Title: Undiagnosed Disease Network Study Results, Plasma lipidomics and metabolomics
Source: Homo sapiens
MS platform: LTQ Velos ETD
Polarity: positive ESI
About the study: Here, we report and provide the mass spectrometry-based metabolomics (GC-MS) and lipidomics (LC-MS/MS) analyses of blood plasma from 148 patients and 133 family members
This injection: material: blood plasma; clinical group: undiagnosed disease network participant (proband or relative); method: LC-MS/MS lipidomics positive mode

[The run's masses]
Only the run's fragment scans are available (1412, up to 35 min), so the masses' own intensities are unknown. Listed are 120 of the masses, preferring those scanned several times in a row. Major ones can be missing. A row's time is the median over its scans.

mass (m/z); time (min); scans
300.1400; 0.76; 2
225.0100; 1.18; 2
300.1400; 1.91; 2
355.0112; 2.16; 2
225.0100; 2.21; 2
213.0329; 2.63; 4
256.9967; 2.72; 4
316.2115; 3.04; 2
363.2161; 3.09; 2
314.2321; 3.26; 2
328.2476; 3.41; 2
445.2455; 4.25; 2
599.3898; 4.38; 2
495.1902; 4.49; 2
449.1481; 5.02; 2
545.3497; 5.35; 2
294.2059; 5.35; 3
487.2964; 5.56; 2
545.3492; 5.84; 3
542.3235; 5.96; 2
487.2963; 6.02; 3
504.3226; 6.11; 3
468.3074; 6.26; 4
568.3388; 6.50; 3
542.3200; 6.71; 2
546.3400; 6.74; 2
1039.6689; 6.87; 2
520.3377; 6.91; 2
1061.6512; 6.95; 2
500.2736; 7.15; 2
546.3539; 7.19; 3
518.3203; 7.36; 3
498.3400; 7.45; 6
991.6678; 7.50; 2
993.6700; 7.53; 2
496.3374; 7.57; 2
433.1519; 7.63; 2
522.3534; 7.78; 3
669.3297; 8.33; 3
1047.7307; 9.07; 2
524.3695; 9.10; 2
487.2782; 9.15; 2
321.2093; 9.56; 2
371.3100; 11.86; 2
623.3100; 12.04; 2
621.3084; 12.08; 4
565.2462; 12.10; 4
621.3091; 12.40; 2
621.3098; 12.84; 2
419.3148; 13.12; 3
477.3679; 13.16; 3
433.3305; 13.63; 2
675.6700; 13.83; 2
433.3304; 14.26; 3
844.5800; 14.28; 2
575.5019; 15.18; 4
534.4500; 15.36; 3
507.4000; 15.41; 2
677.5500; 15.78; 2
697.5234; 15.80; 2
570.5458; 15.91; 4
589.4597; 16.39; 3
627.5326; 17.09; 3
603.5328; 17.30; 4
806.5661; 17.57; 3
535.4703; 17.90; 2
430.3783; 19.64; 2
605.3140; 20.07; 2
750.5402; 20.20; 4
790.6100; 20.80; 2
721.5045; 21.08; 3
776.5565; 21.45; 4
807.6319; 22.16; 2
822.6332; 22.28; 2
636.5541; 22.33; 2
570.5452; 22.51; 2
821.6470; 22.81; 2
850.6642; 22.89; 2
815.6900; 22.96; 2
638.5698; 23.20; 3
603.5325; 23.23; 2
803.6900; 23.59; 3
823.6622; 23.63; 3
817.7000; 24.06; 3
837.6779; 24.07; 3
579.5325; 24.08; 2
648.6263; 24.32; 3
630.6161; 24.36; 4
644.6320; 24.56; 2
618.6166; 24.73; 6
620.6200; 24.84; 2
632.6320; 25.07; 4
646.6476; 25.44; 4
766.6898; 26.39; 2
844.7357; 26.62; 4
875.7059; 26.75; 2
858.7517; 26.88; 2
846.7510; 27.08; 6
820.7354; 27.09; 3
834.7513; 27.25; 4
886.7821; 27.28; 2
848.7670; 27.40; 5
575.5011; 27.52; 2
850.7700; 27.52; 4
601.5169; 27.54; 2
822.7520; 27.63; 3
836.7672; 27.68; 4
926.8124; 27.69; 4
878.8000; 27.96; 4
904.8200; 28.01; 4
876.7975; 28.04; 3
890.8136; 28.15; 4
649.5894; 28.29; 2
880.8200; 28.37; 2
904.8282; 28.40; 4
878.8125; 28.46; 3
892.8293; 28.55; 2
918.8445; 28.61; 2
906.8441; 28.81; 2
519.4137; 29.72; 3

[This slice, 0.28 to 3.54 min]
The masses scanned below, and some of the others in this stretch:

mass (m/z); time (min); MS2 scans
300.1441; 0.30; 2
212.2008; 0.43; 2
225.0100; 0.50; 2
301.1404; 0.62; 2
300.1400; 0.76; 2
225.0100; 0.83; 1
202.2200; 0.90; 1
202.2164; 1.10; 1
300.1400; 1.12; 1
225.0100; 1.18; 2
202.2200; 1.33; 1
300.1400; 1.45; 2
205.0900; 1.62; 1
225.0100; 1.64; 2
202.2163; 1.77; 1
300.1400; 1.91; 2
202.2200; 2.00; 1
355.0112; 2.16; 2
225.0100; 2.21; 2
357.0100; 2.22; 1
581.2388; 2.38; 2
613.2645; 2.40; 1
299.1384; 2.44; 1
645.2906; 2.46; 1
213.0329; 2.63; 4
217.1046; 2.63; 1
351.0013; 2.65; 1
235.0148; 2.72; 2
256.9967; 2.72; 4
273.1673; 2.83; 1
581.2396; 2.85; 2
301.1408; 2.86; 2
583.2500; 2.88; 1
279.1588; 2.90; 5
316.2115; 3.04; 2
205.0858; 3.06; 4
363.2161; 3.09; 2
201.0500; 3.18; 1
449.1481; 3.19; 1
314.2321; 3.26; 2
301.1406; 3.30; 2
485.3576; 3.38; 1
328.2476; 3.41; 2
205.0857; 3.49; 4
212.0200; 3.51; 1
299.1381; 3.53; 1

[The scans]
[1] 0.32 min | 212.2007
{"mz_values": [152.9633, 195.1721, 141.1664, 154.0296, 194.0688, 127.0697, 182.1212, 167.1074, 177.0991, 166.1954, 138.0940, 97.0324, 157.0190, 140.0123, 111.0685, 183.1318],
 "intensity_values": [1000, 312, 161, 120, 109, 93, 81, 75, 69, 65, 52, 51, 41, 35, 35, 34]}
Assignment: Tentative composition C13H26NO+. This scan alone may not settle the call. Much of the strong signal is not assigned to this ion.

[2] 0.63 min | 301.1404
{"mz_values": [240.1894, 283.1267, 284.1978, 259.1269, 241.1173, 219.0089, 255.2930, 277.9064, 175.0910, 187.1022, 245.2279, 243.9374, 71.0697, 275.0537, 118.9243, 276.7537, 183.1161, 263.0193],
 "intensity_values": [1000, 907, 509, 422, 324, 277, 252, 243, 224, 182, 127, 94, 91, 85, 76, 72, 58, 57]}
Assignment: Ion formula C16H22NaO4+; adduct and structure open. This ion alone may not settle the call. Much of the strong signal is not assigned to this ion.

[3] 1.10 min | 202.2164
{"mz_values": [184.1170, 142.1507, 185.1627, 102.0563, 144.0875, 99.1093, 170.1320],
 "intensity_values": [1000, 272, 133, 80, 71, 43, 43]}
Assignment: Tentative composition C12H28NO+. This scan alone may not settle the call. Much of the strong signal is not assigned to this ion.

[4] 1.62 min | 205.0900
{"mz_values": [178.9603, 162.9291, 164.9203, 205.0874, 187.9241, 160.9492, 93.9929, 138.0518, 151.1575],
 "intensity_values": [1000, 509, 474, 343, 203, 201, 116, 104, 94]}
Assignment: Likely inorganic or metal-containing ion. Confidence 0.80.

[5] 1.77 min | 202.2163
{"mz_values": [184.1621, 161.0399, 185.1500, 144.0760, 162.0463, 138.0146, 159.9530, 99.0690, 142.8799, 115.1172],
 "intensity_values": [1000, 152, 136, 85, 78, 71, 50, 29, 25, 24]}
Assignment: Tentative composition C12H28NO+. Much of the strong signal is not assigned to this ion.

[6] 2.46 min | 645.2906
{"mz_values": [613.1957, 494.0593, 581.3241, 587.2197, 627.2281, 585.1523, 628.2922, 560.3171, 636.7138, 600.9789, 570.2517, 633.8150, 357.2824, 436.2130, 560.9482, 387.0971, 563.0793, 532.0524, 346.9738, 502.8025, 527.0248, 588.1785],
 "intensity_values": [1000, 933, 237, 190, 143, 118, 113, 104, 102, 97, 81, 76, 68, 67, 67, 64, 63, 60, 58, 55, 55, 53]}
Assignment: Ion formula C35H41N4O8+; adduct and structure open. This scan alone may not settle the call. Much of the strong signal is not assigned to this ion.

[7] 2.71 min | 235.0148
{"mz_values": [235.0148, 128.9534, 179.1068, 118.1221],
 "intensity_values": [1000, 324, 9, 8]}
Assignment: Ion formula C8H8N2NaO3S+; adduct and structure open. This ion alone may not settle the call.

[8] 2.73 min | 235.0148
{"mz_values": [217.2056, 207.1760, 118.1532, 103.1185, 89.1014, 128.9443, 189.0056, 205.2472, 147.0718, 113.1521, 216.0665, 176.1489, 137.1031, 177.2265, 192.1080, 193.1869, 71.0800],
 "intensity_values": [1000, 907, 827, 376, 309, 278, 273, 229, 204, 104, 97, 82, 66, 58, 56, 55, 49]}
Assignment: Ion formula C8H8N2NaO3S+; adduct and structure open. This ion alone may not settle the call. Much of the strong signal is not assigned to this ion.

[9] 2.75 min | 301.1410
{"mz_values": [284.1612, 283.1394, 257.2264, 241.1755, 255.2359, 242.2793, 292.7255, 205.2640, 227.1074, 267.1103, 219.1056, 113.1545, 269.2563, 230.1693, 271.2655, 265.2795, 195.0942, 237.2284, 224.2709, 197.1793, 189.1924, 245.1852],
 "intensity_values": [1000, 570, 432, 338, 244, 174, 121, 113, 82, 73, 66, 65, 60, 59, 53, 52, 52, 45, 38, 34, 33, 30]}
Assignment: Tentative composition C16H22NaO4+. This scan alone may not settle the call. Much of the strong signal is not assigned to this ion.

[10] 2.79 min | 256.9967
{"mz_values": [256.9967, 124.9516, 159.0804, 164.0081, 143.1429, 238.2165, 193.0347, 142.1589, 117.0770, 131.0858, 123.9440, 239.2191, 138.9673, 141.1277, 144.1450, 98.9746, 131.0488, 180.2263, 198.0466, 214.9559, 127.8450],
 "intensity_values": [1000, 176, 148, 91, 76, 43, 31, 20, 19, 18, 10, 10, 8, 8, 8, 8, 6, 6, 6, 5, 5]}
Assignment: Unassigned.

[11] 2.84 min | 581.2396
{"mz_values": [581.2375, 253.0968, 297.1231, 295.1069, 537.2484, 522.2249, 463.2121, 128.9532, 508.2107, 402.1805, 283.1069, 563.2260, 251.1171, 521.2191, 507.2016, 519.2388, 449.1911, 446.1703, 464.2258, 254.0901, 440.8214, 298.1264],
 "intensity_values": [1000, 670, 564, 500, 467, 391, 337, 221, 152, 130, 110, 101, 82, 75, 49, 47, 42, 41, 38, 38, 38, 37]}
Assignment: Likely formula C33H32N4O6 ([M+H]+, ion C33H33N4O6+). Confidence 0.73. Likely class: Tetrapyrroles and derivatives.
Annotated peaks:
- 581.2375 = precursor
- 563.2260 = C33H31N4O5+
- 537.2484 = C32H33N4O4+
- 521.2191 = C31H29N4O4+
- 519.2388 = C32H31N4O3+
- 508.2107 = C32H30NO5+
- 507.2016 = C30H27N4O4+
- 446.1703 = C25H24N3O5+
- 402.1805 = C24H24N3O3+
- 297.1231 = C17H17N2O3+
- 295.1069 = C17H15N2O3+
- 283.1069 = C16H15N2O3+
- 253.0968 = C15H13N2O2+
- 251.1171 = C16H15N2O+

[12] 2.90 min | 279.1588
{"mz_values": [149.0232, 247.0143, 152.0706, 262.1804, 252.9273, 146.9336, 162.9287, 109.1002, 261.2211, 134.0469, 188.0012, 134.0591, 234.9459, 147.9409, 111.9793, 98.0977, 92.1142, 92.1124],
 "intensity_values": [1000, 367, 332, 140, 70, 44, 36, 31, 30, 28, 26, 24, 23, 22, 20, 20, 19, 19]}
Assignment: Likely formula C16H22O4 ([M+H]+, ion C16H23O4+). Confidence 0.81. Likely class: Benzene and substituted derivatives. This scan alone may not settle the call.
Annotated peaks:
- 149.0232 = C8H5O3+
Ranked candidates for C16H22O4 [M+H]+:
- Diisobutyl phthalate, CC(C)COC(=O)c1ccccc1C(=O)OCC(C)C, p=0.15
- Octyl hydrogen phthalate, CCCCCCCCOC(=O)c1ccccc1C(=O)O, p=0.06
- Dibutyl phthalate, CCCCOC(=O)c1ccccc1C(=O)OCCCC, p=0.05
- not listed, p=0.74

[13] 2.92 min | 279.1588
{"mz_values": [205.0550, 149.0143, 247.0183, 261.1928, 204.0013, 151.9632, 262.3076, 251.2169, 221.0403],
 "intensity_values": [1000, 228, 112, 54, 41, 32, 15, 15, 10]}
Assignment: Tentative composition C16H23O4+. This scan alone may not settle the call. Much of the strong signal is not assigned to this ion.

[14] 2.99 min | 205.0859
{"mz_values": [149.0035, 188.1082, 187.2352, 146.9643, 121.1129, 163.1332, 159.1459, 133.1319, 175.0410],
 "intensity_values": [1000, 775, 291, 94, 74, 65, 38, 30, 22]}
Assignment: Tentative composition C12H13O3+. This scan alone may not settle the call. Much of the strong signal is not assigned to this ion.

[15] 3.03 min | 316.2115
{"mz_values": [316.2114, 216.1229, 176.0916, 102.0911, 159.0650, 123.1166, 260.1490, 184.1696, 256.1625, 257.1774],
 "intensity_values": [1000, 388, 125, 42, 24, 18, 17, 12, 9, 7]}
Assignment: Tentatively COC(=O)CCC(=O)OCCN1C(C)(C)CC(O)CC1(C)C (C16H29NO5, [M+H]+). Confidence 0.64.
Annotated peaks:
- 316.2114 = precursor
- 260.1490 = C12H22NO5+
- 216.1229 = C10H18NO4+
- 176.0916 = C7H14NO4+
- 159.0650 = C7H11O4+
- 123.1166 = C9H15+
- 102.0911 = C5H12NO+
Ranked candidates for C16H29NO5 [M+H]+:
- COC(=O)CCC(=O)OCCN1C(C)(C)CC(O)CC1(C)C, p=0.64
- C=C(CC(=O)OC)OOCCN1C(C)(C)CC(O)CC1(C)C, p=0.06
- COC(=O)CCC(=O)OCCN1C(C)(C)CCC(O)C1(C)C, p=0.03
- not listed, p=0.27

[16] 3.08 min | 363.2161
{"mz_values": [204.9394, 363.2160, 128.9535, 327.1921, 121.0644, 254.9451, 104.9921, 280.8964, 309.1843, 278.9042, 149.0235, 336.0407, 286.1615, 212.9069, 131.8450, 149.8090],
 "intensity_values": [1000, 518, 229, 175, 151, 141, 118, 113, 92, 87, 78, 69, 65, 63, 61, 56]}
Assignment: Ion formula C21H31O5+; adduct and structure open. This scan alone may not settle the call. Much of the strong signal is not assigned to this ion.

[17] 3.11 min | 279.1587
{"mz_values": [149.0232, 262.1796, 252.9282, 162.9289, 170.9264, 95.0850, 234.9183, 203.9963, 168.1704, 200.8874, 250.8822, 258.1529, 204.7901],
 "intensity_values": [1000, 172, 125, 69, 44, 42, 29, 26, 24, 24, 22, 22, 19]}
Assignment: Likely formula C16H22O4 ([M+H]+, ion C16H23O4+). Confidence 0.91. Likely class: Benzene and substituted derivatives. This scan alone may not settle the call.
Annotated peaks:
- 149.0232 = C8H5O3+
- 95.0850 = C7H11+

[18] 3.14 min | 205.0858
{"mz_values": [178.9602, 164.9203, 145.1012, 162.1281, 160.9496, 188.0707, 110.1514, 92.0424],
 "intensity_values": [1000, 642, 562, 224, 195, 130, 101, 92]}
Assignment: Likely inorganic or metal-containing ion. Confidence 0.80.

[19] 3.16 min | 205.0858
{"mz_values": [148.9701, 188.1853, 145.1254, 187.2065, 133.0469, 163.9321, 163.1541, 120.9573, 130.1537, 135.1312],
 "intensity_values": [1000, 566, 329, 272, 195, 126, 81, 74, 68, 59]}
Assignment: Tentative composition C12H13O3+. This scan alone may not settle the call. Much of the strong signal is not assigned to this ion.

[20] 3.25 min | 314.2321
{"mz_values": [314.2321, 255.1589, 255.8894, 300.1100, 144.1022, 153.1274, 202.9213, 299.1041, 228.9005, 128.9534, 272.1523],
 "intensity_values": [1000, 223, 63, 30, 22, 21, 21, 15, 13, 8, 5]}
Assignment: Tentative composition C17H32NO4+. This scan alone may not settle the call. Confidence 0.78.
Annotated peaks:
- 314.2321 = precursor
- 255.1589 = C14H23O4+
- 153.1274 = C10H17O+
- 144.1022 = C7H14NO2+

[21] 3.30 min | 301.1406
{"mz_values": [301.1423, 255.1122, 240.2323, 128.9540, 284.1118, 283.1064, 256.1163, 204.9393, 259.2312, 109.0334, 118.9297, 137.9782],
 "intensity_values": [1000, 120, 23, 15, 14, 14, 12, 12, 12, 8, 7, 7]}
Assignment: Ion formula C16H22NaO4+; adduct and structure open. This ion alone may not settle the call.

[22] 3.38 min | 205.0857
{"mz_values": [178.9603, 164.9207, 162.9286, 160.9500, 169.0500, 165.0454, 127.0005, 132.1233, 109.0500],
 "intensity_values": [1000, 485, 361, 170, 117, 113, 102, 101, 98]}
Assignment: Likely inorganic or metal-containing ion. Confidence 0.80.

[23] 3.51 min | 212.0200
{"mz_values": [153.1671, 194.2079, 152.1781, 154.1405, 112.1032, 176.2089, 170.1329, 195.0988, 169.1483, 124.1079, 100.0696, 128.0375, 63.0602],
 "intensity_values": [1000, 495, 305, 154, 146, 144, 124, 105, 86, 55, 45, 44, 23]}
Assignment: Tentative composition C9H10NOS2+. This scan alone may not settle the call. Much of the strong signal is not assigned to this ion.

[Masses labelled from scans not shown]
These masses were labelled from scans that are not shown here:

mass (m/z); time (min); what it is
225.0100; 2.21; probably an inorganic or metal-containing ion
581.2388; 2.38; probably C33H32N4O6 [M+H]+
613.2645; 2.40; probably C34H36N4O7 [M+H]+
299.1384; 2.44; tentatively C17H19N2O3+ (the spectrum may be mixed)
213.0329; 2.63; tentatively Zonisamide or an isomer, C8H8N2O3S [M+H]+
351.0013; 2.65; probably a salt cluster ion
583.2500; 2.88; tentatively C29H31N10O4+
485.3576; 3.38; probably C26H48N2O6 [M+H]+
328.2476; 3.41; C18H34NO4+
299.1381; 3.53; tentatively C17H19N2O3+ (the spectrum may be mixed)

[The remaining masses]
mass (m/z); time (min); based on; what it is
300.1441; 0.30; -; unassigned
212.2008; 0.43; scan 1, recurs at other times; tentatively C13H26NO+ (the spectrum may be mixed) (perhaps background, or a peak's tail)
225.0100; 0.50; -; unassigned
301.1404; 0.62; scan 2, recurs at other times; probably C16H22NaO4+ (the spectrum may be mixed) (perhaps background, or a peak's tail)
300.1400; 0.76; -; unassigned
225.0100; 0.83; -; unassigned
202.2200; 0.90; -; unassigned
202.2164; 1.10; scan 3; tentatively C12H28NO+ (the spectrum may be mixed)
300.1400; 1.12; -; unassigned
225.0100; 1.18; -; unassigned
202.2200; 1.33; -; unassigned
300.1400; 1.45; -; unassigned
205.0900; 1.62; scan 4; probably an inorganic or metal-containing ion
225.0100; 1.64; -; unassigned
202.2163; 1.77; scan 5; tentatively C12H28NO+ (the spectrum may be mixed)
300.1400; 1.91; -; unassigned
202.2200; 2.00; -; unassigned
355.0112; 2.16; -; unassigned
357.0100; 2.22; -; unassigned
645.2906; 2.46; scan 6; probably C35H41N4O8+ (the spectrum may be mixed)
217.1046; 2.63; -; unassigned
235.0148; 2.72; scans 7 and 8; probably C8H8N2NaO3S+
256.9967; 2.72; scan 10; unassigned
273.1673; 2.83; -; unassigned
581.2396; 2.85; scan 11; probably C33H32N4O6 [M+H]+
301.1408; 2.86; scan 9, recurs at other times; tentatively C16H22NaO4+ (the spectrum may be mixed) (perhaps background, or a peak's tail)
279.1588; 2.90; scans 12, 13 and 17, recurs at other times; probably C16H22O4 [M+H]+ (perhaps background, or a peak's tail)
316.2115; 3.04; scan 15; tentatively COC(=O)CCC(=O)OCCN1C(C)(C)CC(O)CC1(C)C, C16H29NO5 [M+H]+, usually a lab contaminant
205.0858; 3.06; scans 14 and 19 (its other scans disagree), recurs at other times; tentatively C12H13O3+ (the spectrum may be mixed) (perhaps background, or a peak's tail)
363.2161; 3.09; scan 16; probably C21H31O5+ (the spectrum may be mixed)
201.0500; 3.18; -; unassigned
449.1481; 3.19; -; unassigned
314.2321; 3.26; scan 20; tentatively C17H32NO4+
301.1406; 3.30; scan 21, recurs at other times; probably C16H22NaO4+ (perhaps background, or a peak's tail)
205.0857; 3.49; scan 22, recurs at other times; probably an inorganic or metal-containing ion (perhaps background, or a peak's tail)
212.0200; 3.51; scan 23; tentatively C9H10NOS2+ (the spectrum may be mixed)